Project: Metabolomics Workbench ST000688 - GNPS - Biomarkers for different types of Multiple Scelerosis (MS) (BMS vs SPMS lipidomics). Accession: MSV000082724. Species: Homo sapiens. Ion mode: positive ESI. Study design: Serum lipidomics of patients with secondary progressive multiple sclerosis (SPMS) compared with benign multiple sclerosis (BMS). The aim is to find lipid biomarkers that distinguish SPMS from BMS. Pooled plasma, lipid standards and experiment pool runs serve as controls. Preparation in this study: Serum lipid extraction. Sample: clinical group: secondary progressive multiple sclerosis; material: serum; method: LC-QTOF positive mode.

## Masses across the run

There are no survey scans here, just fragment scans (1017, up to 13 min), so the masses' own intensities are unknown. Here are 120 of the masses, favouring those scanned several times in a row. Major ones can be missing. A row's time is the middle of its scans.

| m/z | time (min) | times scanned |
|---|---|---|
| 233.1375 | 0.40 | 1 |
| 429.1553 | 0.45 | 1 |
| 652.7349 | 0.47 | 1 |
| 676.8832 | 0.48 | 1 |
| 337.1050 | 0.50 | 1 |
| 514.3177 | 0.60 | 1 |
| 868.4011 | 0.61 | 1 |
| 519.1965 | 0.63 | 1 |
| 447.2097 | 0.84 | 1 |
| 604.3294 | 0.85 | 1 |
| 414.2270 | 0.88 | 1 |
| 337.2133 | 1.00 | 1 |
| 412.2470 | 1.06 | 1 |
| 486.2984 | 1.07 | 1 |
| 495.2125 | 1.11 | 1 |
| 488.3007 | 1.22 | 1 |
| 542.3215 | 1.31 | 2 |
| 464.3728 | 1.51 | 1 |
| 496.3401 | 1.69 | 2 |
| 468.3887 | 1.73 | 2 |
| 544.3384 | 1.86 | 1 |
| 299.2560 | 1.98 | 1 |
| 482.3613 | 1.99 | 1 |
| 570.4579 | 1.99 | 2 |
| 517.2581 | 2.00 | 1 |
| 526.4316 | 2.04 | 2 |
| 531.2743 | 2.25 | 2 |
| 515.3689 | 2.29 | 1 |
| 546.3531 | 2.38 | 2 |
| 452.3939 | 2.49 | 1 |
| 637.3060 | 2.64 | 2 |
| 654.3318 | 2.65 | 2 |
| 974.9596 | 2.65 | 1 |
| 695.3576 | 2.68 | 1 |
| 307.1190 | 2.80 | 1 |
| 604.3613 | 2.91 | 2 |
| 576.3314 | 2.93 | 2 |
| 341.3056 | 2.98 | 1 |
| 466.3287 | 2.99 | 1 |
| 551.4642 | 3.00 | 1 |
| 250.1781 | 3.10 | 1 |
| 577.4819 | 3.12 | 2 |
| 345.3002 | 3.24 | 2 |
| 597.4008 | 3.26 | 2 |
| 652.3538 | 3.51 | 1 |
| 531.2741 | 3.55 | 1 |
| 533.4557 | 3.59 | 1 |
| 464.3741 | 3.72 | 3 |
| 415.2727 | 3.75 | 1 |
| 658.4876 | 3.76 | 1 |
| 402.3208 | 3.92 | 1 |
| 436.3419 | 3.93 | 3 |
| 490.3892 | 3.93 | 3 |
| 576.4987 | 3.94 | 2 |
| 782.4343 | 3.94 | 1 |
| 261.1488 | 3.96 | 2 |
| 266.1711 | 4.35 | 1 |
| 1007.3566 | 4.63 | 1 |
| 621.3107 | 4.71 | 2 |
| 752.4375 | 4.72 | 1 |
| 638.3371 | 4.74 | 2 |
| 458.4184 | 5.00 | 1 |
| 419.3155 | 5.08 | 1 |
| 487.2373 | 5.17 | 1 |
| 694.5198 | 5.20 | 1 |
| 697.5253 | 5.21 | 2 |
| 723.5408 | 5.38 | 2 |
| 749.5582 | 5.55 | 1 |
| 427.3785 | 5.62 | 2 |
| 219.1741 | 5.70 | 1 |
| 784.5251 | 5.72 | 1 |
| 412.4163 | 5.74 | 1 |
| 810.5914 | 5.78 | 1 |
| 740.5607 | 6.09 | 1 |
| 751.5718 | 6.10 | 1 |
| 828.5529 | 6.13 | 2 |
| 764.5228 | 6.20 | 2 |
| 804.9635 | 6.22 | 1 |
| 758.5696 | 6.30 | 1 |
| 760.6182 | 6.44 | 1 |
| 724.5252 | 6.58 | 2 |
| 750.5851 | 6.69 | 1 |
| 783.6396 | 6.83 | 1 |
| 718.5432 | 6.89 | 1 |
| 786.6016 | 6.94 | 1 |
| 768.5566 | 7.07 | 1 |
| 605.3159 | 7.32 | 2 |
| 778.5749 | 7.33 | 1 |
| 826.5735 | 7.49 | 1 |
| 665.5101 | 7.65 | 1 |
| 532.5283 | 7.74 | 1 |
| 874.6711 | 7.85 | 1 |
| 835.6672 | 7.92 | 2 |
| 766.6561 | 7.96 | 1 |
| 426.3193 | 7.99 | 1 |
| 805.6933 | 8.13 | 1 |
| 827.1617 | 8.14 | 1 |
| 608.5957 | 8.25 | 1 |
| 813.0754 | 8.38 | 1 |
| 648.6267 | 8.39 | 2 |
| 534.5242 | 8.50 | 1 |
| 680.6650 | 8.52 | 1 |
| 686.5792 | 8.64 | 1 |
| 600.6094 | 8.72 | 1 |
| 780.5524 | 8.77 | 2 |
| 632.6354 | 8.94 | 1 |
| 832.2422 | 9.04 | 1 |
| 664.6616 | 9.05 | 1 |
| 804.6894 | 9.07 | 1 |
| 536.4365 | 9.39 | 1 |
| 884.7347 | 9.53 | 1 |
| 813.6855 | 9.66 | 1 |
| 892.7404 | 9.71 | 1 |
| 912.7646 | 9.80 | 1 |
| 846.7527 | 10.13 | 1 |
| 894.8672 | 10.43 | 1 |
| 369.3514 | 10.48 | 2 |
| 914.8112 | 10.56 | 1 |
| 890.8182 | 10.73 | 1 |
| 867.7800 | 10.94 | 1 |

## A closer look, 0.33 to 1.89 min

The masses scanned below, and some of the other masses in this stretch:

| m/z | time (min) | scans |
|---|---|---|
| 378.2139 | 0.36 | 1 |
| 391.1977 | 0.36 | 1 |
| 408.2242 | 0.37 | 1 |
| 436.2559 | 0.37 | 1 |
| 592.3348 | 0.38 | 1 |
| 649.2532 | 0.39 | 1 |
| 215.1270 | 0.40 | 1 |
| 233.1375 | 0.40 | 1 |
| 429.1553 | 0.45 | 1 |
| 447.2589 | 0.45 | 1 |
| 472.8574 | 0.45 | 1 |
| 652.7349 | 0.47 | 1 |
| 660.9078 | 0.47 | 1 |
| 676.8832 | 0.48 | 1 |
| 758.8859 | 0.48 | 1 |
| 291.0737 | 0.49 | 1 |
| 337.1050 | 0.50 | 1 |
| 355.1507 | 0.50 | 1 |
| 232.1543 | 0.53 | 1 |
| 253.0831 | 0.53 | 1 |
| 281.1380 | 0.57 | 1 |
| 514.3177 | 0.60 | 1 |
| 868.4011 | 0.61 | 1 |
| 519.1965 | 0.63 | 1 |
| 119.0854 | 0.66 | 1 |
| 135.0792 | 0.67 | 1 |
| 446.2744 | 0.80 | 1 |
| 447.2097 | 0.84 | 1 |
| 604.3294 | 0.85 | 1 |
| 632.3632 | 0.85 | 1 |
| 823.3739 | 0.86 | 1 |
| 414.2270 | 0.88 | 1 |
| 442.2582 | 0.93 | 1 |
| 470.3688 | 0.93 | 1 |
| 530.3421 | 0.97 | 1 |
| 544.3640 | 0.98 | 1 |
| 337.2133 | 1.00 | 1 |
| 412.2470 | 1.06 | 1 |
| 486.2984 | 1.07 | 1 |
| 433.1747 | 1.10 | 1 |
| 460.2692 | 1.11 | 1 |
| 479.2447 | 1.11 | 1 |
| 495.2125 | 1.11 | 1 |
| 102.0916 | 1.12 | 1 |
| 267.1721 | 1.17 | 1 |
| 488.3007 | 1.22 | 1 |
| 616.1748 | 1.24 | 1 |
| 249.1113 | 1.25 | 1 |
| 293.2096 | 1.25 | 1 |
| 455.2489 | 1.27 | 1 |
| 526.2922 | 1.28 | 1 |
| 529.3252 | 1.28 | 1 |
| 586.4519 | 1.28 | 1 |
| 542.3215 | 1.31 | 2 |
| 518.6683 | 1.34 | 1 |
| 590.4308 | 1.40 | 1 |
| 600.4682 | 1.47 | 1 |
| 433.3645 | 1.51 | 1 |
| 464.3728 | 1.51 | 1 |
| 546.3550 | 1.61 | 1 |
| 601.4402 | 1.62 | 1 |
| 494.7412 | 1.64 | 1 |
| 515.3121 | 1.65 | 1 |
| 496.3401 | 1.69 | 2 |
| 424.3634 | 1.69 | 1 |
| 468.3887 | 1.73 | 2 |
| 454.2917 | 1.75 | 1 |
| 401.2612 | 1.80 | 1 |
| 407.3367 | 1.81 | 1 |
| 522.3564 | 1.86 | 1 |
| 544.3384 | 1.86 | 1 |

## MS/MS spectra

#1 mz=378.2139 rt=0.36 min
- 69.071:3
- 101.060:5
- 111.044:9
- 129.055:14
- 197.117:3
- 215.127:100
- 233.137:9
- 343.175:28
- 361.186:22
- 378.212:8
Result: Peaks explained: 361.186 C17H29O8+, 343.175 C17H27O7+, 215.127 C11H19O4+. Ion C17H32NO8+, likely [M+NH4]+ of C17H28O8; structure open. Likely class: Carboxylic acids and derivatives.
Candidates for C17H28O8 [M+NH4]+, with the chance of each: CC(C)(COC(=O)CCCCC(=O)O)COC(=O)CCCCC(=O)O, p=0.48; 6-[5-(5-carboxypentanoyloxy)pentoxy]-6-oxohexanoic acid, O=C(O)CCCCC(=O)OCCCCCOC(=O)CCCCC(=O)O, p=0.11; 6-[3-(5-carboxypentanoyloxy)pentoxy]-6-oxohexanoic acid, CCC(CCOC(=O)CCCCC(=O)O)OC(=O)CCCCC(=O)O, p=0.06; 6-[4-(5-carboxypentanoyloxy)pentoxy]-6-oxohexanoic acid, CC(CCCOC(=O)CCCCC(=O)O)OC(=O)CCCCC(=O)O, p=0.05; 6-[2-(5-carboxypentanoyloxy)pentoxy]-6-oxohexanoic acid, CCCC(COC(=O)CCCCC(=O)O)OC(=O)CCCCC(=O)O, p=0.04; none of these, p=0.26

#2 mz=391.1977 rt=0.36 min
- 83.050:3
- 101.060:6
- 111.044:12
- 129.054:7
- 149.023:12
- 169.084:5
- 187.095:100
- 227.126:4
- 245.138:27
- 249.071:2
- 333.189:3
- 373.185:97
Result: Fragments: 373.185 C18H29O8+, 187.095 C9H15O4+. Ion C18H31O9+, likely [M+H]+ of C18H30O9; structure open.
Candidates for C18H30O9 [M+H]+, with the chance of each: CC(COC(=O)CCCCC(=O)O)OCC(C)OC(=O)CCCCC(=O)O, p=0.17; O=C(O)CCCCC(=O)OCCCOCCCOC(=O)CCCCC(=O)O (in silico), p=0.06; CC(COCC(C)OC(=O)CCCCC(=O)O)OC(=O)CCCCC(=O)O (in silico), p=0.03; none of these, p=0.74

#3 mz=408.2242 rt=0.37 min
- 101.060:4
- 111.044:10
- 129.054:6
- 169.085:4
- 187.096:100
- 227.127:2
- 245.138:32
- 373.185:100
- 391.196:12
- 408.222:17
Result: Comes out with scan 2, and together they fit one molecule, C18H30O9, as [M+H]+ there and [M+NH4]+ here. So this ion is probably C18H34NO9+.
Candidates for C18H30O9 [M+NH4]+, with the chance of each: CC(COC(=O)CCCCC(=O)O)OCC(C)OC(=O)CCCCC(=O)O, p=0.20; CC(COCC(C)OC(=O)CCCCC(=O)O)OC(=O)CCCCC(=O)O (in silico), p=0.03; none of these, p=0.77

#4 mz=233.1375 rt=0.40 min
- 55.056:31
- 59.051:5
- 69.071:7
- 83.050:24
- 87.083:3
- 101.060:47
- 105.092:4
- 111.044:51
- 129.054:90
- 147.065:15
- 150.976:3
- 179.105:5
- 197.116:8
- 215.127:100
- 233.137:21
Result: Assigned ions: 215.127 C11H19O4+, 129.054 C6H9O3+, 111.044 C6H7O2+, 101.060 C5H9O2+. Ion C11H21O5+, likely [M+H]+ of C11H20O5; structure open. Likely class: Hydroxy acids and derivatives.
Candidates for C11H20O5 [M+H]+, with the chance of each: neopentyl glycol adipate, CC(C)(CO)COC(=O)CCCCC(=O)O, p=0.50; 6-(3-hydroxypentoxy)-6-oxohexanoic acid, CCC(O)CCOC(=O)CCCCC(=O)O, p=0.04; none of these, p=0.46

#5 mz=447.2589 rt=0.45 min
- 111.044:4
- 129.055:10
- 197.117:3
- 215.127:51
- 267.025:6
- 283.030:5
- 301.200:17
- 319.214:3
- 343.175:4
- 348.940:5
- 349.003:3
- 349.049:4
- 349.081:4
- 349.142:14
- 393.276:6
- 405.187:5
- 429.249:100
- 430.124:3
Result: Mass differences fit H2O to 429.249, C6H10O4 to 301.200. Fragment formulas: 429.249 C22H37O8+, 301.200 C16H29O5+, 215.127 C11H19O4+, 129.055 C6H9O3+. Ion C22H39O9+, likely [M+H]+ of C22H38O9; structure open. Likely class: Carboxylic acids and derivatives.

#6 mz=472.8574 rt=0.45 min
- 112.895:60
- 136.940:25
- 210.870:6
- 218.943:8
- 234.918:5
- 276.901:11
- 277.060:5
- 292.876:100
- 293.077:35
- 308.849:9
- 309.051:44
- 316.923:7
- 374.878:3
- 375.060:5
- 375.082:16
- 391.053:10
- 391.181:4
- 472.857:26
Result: Likely inorganic or metal-containing ion.

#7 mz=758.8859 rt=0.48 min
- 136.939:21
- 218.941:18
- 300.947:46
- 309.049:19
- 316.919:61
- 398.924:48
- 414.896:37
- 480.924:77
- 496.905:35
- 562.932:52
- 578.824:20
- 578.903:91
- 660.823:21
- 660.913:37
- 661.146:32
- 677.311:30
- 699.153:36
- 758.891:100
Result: Mass differences fit H3PO4 to 660.913, C6H12O6 to 578.824.

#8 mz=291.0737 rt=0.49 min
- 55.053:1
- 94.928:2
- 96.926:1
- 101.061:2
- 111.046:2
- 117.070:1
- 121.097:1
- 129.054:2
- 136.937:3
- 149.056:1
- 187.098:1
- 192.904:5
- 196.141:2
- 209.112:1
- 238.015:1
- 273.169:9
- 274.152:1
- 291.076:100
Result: Small ions: 121.097 C4H13N2O2+, 117.070 C9H9+, 101.061 C5H9O2+, 55.053 C4H7+.

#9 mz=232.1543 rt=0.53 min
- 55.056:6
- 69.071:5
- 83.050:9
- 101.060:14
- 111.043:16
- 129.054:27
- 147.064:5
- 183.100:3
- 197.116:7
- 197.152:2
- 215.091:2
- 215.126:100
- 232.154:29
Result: Assigned product ions: 215.126 C11H19O4+, 197.116 C11H17O3+, 129.054 C6H9O3+, 111.043 C6H7O2+, 101.060 C5H9O2+, 69.071 C5H9+. Ion formula C11H22NO4+; adduct and structure open.

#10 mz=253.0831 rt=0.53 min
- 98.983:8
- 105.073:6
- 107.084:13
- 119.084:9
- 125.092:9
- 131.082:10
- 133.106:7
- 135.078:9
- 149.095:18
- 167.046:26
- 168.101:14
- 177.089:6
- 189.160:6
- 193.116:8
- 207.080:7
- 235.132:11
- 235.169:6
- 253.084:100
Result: Tentative composition C11H18KO4+. This ion alone may not settle the call.

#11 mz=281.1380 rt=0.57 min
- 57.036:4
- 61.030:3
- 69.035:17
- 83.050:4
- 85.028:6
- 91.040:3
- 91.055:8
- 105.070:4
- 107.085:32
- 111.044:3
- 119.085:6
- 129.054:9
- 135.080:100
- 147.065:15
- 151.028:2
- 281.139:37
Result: Fragments: 135.080 C9H11O+, 107.085 C8H11+, 69.035 C4H5O+. Ion formula C15H21O5+; adduct and structure open.
Candidates for C15H22O6 [M+H-H2O]+, with the chance of each: Cc1ccc(C2OC(CO)C(O)C(C(O)CO)O2)cc1C, p=0.27; Cc1ccc(C2OCC(O)C(C(O)C(O)CO)O2)cc1C, p=0.09; Cc1ccc(C2OCC(O)C(C(O)C(O)CO)O2)c(C)c1, p=0.07; none of these, p=0.57

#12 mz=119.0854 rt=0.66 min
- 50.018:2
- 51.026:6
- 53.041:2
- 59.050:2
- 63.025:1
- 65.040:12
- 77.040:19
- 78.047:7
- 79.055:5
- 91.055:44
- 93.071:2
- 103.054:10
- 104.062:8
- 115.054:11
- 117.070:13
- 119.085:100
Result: Assigned product ions: 103.054 C8H7+, 91.055 C7H7+, 77.040 C6H5+. Ion formula C9H11+; adduct and structure open. Likely class: Benzene and substituted derivatives.

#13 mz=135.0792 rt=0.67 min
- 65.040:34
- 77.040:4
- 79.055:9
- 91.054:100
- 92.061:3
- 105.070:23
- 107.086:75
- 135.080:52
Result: Assigned ions: 107.086 C8H11+, 105.070 C8H9+, 91.054 C7H7+. Ion C9H11O+, likely [M+H]+ of C9H10O; structure open. Likely class: Benzene and substituted derivatives.
Candidates for C9H10O [M+H]+, with the chance of each: 3,4-Dimethylbenzaldehyde, Cc1ccc(C=O)cc1C, p=0.10; 2,4-Dimethylbenzaldehyde, Cc1ccc(C=O)c(C)c1, p=0.10; none of these, p=0.80

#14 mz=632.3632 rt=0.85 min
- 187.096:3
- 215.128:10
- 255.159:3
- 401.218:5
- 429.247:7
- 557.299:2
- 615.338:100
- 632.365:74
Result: Fragments: 615.338 C31H51O12+, 215.128 C11H19O4+. Ion C31H54NO12+, likely [M+NH4]+ of C31H50O12; structure open.

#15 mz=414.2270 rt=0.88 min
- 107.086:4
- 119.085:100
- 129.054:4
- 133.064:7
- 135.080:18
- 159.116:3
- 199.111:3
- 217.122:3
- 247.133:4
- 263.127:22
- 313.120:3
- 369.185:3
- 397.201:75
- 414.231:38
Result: Assigned ions: 397.201 C24H29O5+, 119.085 C9H11+. Ion formula C24H32NO5+; adduct and structure open.

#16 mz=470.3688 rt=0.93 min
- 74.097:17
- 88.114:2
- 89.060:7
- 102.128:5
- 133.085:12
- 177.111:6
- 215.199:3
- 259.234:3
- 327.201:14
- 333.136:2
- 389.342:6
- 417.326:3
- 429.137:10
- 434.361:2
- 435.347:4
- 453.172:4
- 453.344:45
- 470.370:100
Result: Ion formula C23H52NO8+; adduct and structure open. Likely class: Organooxygen compounds.

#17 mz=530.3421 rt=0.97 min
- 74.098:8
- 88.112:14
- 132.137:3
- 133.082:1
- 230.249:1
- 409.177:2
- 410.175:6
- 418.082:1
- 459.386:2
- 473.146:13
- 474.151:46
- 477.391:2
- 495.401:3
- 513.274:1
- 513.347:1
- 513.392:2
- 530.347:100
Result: Small ions: 88.112 C5H14N+, 74.098 C4H12N+.

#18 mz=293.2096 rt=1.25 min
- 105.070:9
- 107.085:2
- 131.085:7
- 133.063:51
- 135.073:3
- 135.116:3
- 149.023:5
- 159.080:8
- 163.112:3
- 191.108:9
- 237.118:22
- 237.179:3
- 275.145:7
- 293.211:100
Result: Small ions: 105.070 C8H9+.

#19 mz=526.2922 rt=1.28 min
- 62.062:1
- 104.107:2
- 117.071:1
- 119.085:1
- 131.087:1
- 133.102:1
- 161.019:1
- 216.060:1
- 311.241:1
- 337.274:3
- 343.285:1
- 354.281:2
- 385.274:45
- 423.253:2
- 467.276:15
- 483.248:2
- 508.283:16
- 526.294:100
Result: Mass differences fit H2O to 508.283, C2H8NO4P to 385.274. Peaks explained: 508.283 C27H43NO6P+, 483.248 C25H40O7P+, 385.274 C25H37O3+, 337.274 C21H37O3+, 104.107 C5H14NO+. Probably LPE 22:6, C27H44NO7P, as [M+H]+.

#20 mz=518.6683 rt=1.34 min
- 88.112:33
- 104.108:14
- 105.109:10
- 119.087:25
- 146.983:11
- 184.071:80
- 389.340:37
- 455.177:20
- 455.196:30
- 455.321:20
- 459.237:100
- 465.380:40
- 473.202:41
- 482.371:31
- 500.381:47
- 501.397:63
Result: Small ions: 104.108 C5H14NO+, 88.112 C5H14N+.

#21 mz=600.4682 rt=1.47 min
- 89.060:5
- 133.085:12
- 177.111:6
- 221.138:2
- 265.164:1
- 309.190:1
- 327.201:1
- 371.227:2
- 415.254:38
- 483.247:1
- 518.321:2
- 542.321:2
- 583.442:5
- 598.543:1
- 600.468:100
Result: Mass differences fit NH3 to 583.442. Assigned ions: 415.254 C18H39O10+, 177.111 C8H17O4+, 133.085 C6H13O3+. Tentatively Polidocanol, CCCCCCCCCCCCOCCOCCOCCOCCOCCOCCOCCOCCOCCO or a related isomer (C30H62O10, [M+NH4]+). Likely class: Organooxygen compounds.

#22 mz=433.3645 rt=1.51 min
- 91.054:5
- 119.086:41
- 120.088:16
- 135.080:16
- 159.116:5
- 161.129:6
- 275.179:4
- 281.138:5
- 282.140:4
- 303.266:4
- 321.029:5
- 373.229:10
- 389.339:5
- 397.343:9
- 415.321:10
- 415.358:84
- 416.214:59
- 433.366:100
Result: Mass differences fit 2 H2O to 397.343. Ion formula C28H49O3+; adduct and structure open. A better scan would help confirm this.
Candidates for C28H48O3 [M+H]+, with the chance of each: CC(C)CCCC(C)C1CC(O)C2(CO)C3=CCC4CC(O)CCC4(C)C3CCC12C, p=0.19; CC(C)C(C)CCC(C)C1CCC2C3CC(=O)C4CC(O)C(O)CC4(C)C3CCC12C, p=0.07; CC(CCCC(C)(C)C)C1CCC2C3CC(=O)C4CC(O)C(O)CC4(C)C3CCC12C, p=0.04; none of these, p=0.70

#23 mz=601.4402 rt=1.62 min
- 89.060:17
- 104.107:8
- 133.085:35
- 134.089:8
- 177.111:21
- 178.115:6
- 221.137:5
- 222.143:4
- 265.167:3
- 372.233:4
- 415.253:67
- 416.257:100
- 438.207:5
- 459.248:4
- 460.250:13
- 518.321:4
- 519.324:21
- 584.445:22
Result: Small ions: 104.107 C5H14NO+, 89.060 C4H9O2+. Often a marker: 89.060 (polyethylene glycol unit); isomers are possible.

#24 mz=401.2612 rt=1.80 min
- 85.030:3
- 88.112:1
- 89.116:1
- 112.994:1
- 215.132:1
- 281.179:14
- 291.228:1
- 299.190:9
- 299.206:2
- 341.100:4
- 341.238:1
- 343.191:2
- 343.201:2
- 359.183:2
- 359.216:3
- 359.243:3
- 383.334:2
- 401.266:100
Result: Mass differences fit C3H6 to 359.216. Small ions: 88.112 C5H14N+.

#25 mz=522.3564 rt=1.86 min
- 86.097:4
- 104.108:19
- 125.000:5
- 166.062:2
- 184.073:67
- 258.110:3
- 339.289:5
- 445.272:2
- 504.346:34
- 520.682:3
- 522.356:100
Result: Fragments: 504.346 C26H51NO6P+, 184.073 C5H15NO4P+, 104.108 C5H14NO+. LPC 18:1, C26H52NO7P, [M+H]+; lysophosphatidylcholine by its class-specific fragments.

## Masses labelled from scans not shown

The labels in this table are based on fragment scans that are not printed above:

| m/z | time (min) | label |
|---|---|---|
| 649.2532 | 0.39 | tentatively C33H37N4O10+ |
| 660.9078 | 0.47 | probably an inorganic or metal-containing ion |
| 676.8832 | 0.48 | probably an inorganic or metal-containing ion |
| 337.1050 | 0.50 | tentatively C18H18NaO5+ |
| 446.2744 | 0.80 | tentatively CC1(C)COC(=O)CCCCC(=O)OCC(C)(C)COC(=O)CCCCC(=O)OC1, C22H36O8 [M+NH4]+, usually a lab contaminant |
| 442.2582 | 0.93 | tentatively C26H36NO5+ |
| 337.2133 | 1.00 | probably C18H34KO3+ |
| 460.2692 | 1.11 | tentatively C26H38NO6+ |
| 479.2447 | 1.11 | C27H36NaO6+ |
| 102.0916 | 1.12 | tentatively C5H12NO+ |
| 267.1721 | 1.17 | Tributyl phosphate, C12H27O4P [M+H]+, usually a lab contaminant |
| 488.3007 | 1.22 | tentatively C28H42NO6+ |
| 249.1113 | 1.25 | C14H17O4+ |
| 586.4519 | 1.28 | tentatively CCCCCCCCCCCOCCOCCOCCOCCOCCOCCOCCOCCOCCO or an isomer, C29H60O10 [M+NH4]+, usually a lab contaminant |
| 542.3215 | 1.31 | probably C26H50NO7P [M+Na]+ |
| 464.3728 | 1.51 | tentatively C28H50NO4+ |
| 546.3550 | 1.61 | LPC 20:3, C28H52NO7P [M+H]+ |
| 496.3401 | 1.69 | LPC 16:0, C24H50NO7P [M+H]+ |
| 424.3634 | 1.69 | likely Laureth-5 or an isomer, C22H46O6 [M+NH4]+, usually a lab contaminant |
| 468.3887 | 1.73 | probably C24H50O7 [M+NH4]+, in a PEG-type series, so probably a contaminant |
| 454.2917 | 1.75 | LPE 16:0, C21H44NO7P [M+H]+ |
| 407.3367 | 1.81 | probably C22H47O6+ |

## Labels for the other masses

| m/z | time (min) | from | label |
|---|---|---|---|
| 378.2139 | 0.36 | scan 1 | probably C17H28O8 [M+NH4]+ |
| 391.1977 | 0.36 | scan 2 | probably C18H30O9 [M+H]+ |
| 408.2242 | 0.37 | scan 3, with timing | probably [M+NH4]+ of the molecule that gives 391.1977 (C18H30O9) |
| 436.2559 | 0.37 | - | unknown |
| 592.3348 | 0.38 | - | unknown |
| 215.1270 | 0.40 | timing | probably [M+H-H2O]+ of the molecule that gives 233.1375 (C11H20O5) |
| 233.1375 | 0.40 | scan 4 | probably C11H20O5 [M+H]+ |
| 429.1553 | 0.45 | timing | probably [M+K]+ of the molecule that gives 391.1977 (C18H30O9) |
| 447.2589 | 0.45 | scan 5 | probably C22H38O9 [M+H]+ |
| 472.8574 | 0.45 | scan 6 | probably an inorganic or metal-containing ion |
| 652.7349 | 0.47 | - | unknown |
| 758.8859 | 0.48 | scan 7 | unknown |
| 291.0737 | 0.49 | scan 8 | unknown |
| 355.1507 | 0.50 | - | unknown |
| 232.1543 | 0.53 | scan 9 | C11H22NO4+ |
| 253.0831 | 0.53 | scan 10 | tentatively C11H18KO4+ |
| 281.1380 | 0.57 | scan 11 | C15H21O5+ |
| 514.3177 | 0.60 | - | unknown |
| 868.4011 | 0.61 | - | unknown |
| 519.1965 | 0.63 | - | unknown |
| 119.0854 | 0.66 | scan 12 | C9H11+ |
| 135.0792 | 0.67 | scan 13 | probably C9H10O [M+H]+ |
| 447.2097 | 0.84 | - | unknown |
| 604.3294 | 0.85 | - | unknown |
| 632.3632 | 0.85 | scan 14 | probably C31H50O12 [M+NH4]+ |
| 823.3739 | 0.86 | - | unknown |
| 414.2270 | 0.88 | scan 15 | C24H32NO5+ |
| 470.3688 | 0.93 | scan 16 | C23H52NO8+ |
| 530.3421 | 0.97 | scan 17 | unknown |
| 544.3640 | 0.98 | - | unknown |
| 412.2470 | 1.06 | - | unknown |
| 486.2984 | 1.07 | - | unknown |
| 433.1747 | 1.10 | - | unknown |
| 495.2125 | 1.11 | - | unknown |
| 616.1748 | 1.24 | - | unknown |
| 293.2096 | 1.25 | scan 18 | unknown |
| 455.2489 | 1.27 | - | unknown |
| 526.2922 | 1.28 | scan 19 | likely LPE 22:6, C27H44NO7P [M+H]+ |
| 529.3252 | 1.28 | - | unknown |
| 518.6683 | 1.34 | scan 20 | unknown |
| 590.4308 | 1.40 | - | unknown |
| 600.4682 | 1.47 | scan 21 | tentatively Polidocanol or an isomer, C30H62O10 [M+NH4]+, usually a lab contaminant |
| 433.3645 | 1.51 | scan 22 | probably C28H49O3+ |
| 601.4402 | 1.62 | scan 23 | unknown |
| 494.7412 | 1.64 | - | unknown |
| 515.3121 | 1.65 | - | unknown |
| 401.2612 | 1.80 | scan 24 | unknown |
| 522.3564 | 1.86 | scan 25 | LPC 18:1, C26H52NO7P [M+H]+ |
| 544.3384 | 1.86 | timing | probably [M+Na]+ of the molecule that gives 522.3564 (LPC 18:1) |

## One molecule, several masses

- At 0.36 min, 3 masses probably come from one molecule, C18H30O9: 391.1977 [M+H]+, 408.2242 [M+NH4]+ and 429.1553 [M+K]+.
- At 0.40 min, 2 masses probably come from one molecule, C11H20O5: 233.1375 [M+H]+ and 215.1270 [M+H-H2O]+.
- At 1.86 min, 2 masses probably come from one molecule, LPC 18:1 (C26H52NO7P): 522.3564 [M+H]+ and 544.3384 [M+Na]+.